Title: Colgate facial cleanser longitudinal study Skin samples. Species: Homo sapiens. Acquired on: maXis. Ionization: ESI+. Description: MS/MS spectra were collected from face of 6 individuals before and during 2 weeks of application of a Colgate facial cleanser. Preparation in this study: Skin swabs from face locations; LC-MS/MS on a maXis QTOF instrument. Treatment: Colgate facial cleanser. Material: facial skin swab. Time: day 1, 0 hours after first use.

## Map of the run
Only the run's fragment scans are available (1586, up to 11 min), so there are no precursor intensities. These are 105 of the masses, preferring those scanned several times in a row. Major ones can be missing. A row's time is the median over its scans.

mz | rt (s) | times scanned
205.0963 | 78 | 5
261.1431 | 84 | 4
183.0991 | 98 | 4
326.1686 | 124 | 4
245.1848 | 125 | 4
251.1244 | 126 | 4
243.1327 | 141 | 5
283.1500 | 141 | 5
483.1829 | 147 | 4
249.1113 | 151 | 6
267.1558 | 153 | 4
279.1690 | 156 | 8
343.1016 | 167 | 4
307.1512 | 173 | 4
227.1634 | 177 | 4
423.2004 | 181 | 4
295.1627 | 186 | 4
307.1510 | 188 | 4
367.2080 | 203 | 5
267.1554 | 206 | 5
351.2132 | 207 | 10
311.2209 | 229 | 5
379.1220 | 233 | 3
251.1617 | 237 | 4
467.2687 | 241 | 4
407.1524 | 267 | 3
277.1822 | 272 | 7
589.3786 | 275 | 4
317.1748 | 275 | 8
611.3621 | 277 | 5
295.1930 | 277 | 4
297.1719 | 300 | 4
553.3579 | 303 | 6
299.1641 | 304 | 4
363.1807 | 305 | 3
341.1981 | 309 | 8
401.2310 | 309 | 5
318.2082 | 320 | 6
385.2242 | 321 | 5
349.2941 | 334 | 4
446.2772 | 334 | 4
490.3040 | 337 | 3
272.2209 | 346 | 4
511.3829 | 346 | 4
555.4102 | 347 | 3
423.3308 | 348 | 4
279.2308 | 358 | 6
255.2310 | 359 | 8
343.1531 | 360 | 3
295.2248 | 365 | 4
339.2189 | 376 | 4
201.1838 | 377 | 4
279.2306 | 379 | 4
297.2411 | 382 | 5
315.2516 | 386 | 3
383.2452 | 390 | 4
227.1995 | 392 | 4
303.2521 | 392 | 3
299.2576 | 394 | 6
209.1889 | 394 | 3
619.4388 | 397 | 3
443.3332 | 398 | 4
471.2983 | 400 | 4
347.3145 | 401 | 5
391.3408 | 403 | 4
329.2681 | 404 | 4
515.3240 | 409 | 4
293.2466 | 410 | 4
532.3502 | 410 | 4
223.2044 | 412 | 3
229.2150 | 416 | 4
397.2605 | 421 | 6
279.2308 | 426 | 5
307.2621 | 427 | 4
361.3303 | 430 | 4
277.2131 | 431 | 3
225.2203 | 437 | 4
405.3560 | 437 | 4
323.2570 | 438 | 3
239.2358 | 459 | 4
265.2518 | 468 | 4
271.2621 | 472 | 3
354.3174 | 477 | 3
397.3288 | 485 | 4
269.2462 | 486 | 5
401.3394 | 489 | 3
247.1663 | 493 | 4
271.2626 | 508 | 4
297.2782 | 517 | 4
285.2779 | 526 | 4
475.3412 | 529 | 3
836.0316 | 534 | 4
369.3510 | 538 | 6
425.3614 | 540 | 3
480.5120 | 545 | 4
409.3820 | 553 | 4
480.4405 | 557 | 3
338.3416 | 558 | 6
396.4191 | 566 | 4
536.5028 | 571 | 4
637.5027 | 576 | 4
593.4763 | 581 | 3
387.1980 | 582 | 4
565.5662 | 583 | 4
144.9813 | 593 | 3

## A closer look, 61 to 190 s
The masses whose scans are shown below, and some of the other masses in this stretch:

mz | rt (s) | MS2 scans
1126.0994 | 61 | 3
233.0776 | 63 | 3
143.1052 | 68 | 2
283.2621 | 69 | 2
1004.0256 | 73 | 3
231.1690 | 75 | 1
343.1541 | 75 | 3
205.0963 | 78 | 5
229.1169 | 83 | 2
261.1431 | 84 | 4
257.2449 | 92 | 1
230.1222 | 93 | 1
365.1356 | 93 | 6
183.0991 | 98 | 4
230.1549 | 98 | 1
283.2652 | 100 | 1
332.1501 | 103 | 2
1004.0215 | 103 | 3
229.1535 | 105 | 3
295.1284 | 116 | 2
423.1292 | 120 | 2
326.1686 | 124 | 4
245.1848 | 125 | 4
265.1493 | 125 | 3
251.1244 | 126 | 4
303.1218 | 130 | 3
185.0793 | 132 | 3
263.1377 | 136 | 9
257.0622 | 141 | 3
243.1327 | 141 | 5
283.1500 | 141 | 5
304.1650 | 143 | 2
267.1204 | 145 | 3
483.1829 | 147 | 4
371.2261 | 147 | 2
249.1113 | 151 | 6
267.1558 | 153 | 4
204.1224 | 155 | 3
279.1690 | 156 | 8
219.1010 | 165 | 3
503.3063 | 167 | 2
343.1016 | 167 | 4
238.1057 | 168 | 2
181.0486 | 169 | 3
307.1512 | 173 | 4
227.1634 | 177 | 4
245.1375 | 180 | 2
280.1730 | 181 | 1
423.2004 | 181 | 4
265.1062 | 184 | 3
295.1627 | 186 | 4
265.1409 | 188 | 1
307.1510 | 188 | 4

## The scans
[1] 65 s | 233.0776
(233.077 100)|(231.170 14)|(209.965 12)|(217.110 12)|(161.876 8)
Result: Best ion formula, uncertain: C11H14NaO4+. A better scan would help confirm this.

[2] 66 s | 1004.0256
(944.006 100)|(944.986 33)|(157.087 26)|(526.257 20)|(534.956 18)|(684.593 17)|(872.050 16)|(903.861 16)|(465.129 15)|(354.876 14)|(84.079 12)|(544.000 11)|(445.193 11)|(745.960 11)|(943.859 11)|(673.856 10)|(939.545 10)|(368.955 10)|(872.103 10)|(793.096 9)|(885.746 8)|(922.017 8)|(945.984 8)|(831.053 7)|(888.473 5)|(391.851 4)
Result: Best ion formula, uncertain: C46H41Br3NO10+.
Peak formulas, by exact mass: 945.984 = C43H35Br3NO9+ (loss of C3H6O) | 944.986 = C44H36Br3O9+ (loss of C2H5NO) | 944.006 = C44H37Br3NO8+ (loss of C2H4O2) | 922.017 = C42H39Br3NO8+ (loss of C4H2O2) | 872.103 = C43H40Br2NO9+ (loss of C3HBrO) | 872.050 = C43H41Br3NO4+ (loss of C3O6) | 831.053 = C44H33Br2O7+ | 673.856 = C30H15Br3NO3+ | 157.087 = C8H13O3+

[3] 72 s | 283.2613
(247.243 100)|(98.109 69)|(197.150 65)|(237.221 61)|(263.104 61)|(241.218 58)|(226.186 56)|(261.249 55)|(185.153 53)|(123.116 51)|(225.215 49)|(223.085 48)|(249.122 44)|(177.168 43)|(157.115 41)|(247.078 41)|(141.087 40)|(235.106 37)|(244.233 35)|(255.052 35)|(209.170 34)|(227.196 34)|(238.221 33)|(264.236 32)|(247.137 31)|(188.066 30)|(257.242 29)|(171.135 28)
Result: Best ion formula, uncertain: C18H35O2+. Some main peaks are unassigned, so the spectrum may be mixed.

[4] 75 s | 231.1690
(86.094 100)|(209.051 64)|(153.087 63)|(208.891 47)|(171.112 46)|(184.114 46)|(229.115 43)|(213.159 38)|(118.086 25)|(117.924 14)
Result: Precursor loses H2O to 213.159. Low-mass fragments fit 118.086 C5H12NO2+.

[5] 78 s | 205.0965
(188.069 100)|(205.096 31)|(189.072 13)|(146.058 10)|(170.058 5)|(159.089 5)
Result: C11H12N2O2, seen as [M+H]+. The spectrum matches Tryptophan, c12ccccc1[nH]cc2CC(N)C(=O)O (MSI level 2). The spectrum does not separate it from O=C(O)CNCc1c[nH]c2ccccc12.
Peak formulas, by exact mass: 205.096 = C11H13N2O2+ (precursor) | 188.069 = C11H10NO2+ (loss of NH3)

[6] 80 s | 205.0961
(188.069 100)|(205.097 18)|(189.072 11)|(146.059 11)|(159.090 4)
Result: Likely Tryptophan, NC(Cc1c[nH]c2ccccc12)C(=O)O (C11H12N2O2, [M+H]+).
Candidates for C11H12N2O2 [M+H]+, with the chance of each: Tryptophan, NC(Cc1c[nH]c2ccccc12)C(=O)O, p=0.83 | other, p=0.17
Peak formulas, by exact mass: 205.097 = C11H13N2O2+ (precursor) | 188.069 = C11H10NO2+ (loss of NH3) | 146.059 = C9H8NO+ (loss of C2H5NO)

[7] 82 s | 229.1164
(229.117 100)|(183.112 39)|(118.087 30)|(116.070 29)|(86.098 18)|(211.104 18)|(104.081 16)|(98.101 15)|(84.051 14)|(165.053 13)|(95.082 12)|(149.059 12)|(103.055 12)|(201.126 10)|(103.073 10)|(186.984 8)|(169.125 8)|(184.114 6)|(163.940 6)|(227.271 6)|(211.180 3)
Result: Ion formula C10H17N2O4+; adduct and structure open. A better scan would help confirm this.

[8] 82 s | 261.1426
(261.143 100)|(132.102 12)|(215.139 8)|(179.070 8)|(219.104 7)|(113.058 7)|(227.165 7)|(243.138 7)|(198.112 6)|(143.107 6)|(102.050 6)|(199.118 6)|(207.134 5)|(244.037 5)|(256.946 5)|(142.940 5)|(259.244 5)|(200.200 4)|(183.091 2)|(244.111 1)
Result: Ion formula C11H21N2O5+; adduct and structure open. A better scan would help confirm this.

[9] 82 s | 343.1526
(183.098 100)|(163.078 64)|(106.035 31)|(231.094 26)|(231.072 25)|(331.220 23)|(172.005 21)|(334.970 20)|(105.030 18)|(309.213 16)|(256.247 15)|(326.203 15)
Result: Best ion formula, uncertain: C20H23O5+. A better scan would help confirm this. Some main peaks are unassigned, so the spectrum may be mixed.

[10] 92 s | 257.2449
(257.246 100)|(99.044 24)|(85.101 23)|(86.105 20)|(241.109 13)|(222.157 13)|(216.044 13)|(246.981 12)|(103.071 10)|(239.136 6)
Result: Best ion formula, uncertain: C16H33O2+. A better scan would help confirm this.

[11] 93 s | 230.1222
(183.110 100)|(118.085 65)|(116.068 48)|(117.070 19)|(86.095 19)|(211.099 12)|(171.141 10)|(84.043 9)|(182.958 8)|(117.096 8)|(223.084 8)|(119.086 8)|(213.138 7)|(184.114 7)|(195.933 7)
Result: Ion formula C10H17N2O4+; adduct and structure open. What was isolated is the M+1 isotope of that ion.

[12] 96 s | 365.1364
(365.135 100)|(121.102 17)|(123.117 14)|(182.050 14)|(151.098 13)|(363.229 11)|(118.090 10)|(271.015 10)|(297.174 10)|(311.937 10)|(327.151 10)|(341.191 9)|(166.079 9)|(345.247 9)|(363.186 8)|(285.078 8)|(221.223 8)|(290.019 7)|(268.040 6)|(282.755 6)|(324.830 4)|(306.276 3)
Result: Best ion formula, uncertain: C20H22NaO5+. This ion alone may not settle the call.

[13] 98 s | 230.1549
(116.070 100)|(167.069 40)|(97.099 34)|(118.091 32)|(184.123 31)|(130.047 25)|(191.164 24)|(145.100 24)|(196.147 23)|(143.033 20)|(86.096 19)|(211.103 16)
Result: Low-mass fragments fit 86.096 C5H12N+. Commonly read as 86.096 (leucine or isoleucine immonium), though other structures fit.

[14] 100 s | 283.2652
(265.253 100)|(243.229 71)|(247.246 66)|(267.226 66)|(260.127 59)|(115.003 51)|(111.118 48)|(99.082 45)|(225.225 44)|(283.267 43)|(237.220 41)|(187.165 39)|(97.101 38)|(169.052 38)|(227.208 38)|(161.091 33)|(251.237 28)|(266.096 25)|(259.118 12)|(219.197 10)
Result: Ion formula C18H35O2+; adduct and structure open. A better scan would help confirm this.

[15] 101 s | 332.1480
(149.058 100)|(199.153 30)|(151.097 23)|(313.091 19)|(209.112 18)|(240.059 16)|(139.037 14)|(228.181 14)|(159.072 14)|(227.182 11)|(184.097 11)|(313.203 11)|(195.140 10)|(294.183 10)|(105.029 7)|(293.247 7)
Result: Best ion formula, uncertain: C18H22NO5+. A better scan would help confirm this.

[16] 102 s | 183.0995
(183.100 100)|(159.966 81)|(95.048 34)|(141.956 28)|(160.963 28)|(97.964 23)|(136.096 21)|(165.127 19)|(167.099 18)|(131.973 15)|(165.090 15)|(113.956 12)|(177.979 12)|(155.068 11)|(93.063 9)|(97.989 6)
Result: Best ion formula, uncertain: C8H16NaO3+. Some main peaks are unassigned, so the spectrum may be mixed.

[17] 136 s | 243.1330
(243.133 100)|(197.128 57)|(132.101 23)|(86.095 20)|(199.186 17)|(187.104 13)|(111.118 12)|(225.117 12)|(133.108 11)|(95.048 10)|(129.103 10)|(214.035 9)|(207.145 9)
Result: Ion C11H19N2O4+, likely [M+H]+ of C11H18N2O4; structure open.
Candidates for C11H18N2O4 [M+H]+, with the chance of each: Pyroglutamylleucine, CC(C)CC(NC(=O)C1CCC(=O)N1)C(=O)O, p=0.38 | PyroglutamylIsoleucine, CCC(C)C(NC(=O)C1CCC(=O)N1)C(=O)O, p=0.18 | other, p=0.44
Peak formulas, by exact mass: 243.133 = C11H19N2O4+ (precursor) | 197.128 = C10H17N2O2+ (loss of CH2O2) | 132.101 = C6H14NO2+ (loss of C5H5NO2) | 129.103 = C6H13N2O+ (loss of C5H6O3) | 111.118 = C8H15+ (loss of C3H4N2O4) | 95.048 = C6H7O+ (loss of C5H12N2O3) | 86.095 = C5H12N+ (loss of C6H7NO4)

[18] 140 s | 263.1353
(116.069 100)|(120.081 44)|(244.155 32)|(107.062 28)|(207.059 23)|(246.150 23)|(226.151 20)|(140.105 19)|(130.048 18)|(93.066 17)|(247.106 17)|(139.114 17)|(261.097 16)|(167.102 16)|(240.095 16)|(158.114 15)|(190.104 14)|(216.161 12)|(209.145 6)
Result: Low-mass fragments fit 120.081 C8H10N+, 116.069 C5H10NO2+. Commonly read as 120.081 (phenylalanine immonium), though other structures fit.

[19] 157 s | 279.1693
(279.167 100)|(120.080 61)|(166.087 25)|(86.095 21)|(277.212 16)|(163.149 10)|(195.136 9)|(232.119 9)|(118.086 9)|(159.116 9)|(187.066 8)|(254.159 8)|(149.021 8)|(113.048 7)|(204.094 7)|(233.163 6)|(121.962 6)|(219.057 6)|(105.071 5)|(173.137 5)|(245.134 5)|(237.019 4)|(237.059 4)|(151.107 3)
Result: Ion C15H23N2O3+, likely [M+H]+ of C15H22N2O3; structure open.
Candidates for C15H22N2O3 [M+H]+, with the chance of each: H-Leu-Phe-OH, CC(C)CC(N)C(=O)NC(Cc1ccccc1)C(=O)O, p=0.18 | H-Ile-Phe, CCC(C)C(N)C(=O)NC(Cc1ccccc1)C(=O)O, p=0.09 | other, p=0.73
Peak formulas, by exact mass: 279.167 = C15H23N2O3+ (precursor) | 233.163 = C14H21N2O+ (loss of CH2O2) | 195.136 = C12H19O2+ (loss of C3H4N2O) | 166.087 = C9H12NO2+ (loss of C6H11NO) | 163.149 = C12H19+ (loss of C3H4N2O3) | 159.116 = C12H15+ (loss of C3H8N2O3) | 151.107 = C5H15N2O3+ (loss of C10H8) | 120.080 = C8H10N+ (loss of C7H13NO3) | 118.086 = C5H12NO2+ (loss of C10H11NO) | 105.071 = C8H9+ (loss of C7H14N2O3) | 86.095 = C5H12N+ (loss of C10H11NO3)

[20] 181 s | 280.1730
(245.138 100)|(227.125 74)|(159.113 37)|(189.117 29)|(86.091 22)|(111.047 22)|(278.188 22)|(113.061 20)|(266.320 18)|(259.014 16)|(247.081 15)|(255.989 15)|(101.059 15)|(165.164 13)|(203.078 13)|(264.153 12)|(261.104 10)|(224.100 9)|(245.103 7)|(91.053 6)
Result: Best ion formula, uncertain: C12H26NO6+. A better scan would help confirm this. Some main peaks are unassigned, so the spectrum may be mixed.

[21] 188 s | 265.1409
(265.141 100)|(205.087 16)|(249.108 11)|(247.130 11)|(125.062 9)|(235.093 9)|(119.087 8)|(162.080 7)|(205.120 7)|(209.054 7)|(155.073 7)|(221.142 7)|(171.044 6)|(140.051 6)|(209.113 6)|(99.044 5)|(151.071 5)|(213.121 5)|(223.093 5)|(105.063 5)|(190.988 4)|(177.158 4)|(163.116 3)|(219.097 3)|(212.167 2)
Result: Precursor loses H2O to 247.130, C3H6 to 223.093, C2H4O2 to 205.120.

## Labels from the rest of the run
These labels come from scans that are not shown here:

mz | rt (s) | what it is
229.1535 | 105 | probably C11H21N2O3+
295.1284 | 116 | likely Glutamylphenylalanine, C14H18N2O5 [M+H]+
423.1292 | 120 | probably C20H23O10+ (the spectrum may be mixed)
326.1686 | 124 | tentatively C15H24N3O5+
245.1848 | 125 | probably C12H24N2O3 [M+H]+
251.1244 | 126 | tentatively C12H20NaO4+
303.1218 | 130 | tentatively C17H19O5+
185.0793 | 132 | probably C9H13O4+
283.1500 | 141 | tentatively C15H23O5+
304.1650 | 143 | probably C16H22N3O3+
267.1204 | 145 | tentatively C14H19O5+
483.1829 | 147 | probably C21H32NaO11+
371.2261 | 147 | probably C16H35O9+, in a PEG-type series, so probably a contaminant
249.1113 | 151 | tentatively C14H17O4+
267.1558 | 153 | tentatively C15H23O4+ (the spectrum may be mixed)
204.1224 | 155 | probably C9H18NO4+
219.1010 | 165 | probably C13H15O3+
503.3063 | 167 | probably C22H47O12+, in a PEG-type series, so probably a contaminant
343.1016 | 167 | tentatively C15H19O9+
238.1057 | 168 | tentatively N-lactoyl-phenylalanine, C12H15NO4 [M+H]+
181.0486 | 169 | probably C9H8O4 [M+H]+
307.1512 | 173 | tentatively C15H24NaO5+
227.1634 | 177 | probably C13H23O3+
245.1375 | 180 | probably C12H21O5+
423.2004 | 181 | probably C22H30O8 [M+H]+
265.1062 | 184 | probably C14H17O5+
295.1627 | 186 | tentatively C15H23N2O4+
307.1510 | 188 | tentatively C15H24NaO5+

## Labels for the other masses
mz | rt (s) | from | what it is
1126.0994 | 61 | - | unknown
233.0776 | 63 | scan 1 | tentatively C11H14NaO4+
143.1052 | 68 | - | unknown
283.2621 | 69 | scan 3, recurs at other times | tentatively C18H35O2+ (the spectrum may be mixed) (perhaps background, or a peak's tail)
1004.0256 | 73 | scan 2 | tentatively C46H41Br3NO10+
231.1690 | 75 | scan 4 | unknown
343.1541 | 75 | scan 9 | tentatively C20H23O5+ (the spectrum may be mixed)
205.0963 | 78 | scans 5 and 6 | putatively Tryptophan or an isomer, C11H12N2O2 [M+H]+
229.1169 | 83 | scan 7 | probably C10H17N2O4+
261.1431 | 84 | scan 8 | probably C11H21N2O5+
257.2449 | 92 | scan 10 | tentatively C16H33O2+
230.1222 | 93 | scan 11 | perhaps an isotope peak of C10H17N2O4+
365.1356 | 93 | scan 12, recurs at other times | tentatively C20H22NaO5+ (perhaps background, or a peak's tail)
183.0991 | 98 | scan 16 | tentatively C8H16NaO3+ (the spectrum may be mixed)
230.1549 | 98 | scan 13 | unknown
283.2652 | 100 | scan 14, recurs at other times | probably C18H35O2+ (perhaps background, or a peak's tail)
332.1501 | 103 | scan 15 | tentatively C18H22NO5+
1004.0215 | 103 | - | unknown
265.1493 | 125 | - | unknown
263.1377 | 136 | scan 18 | unknown
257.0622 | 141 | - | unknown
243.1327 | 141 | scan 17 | probably C11H18N2O4 [M+H]+
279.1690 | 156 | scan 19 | probably C15H22N2O3 [M+H]+
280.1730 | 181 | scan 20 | tentatively C12H26NO6+ (the spectrum may be mixed)
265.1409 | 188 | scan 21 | unknown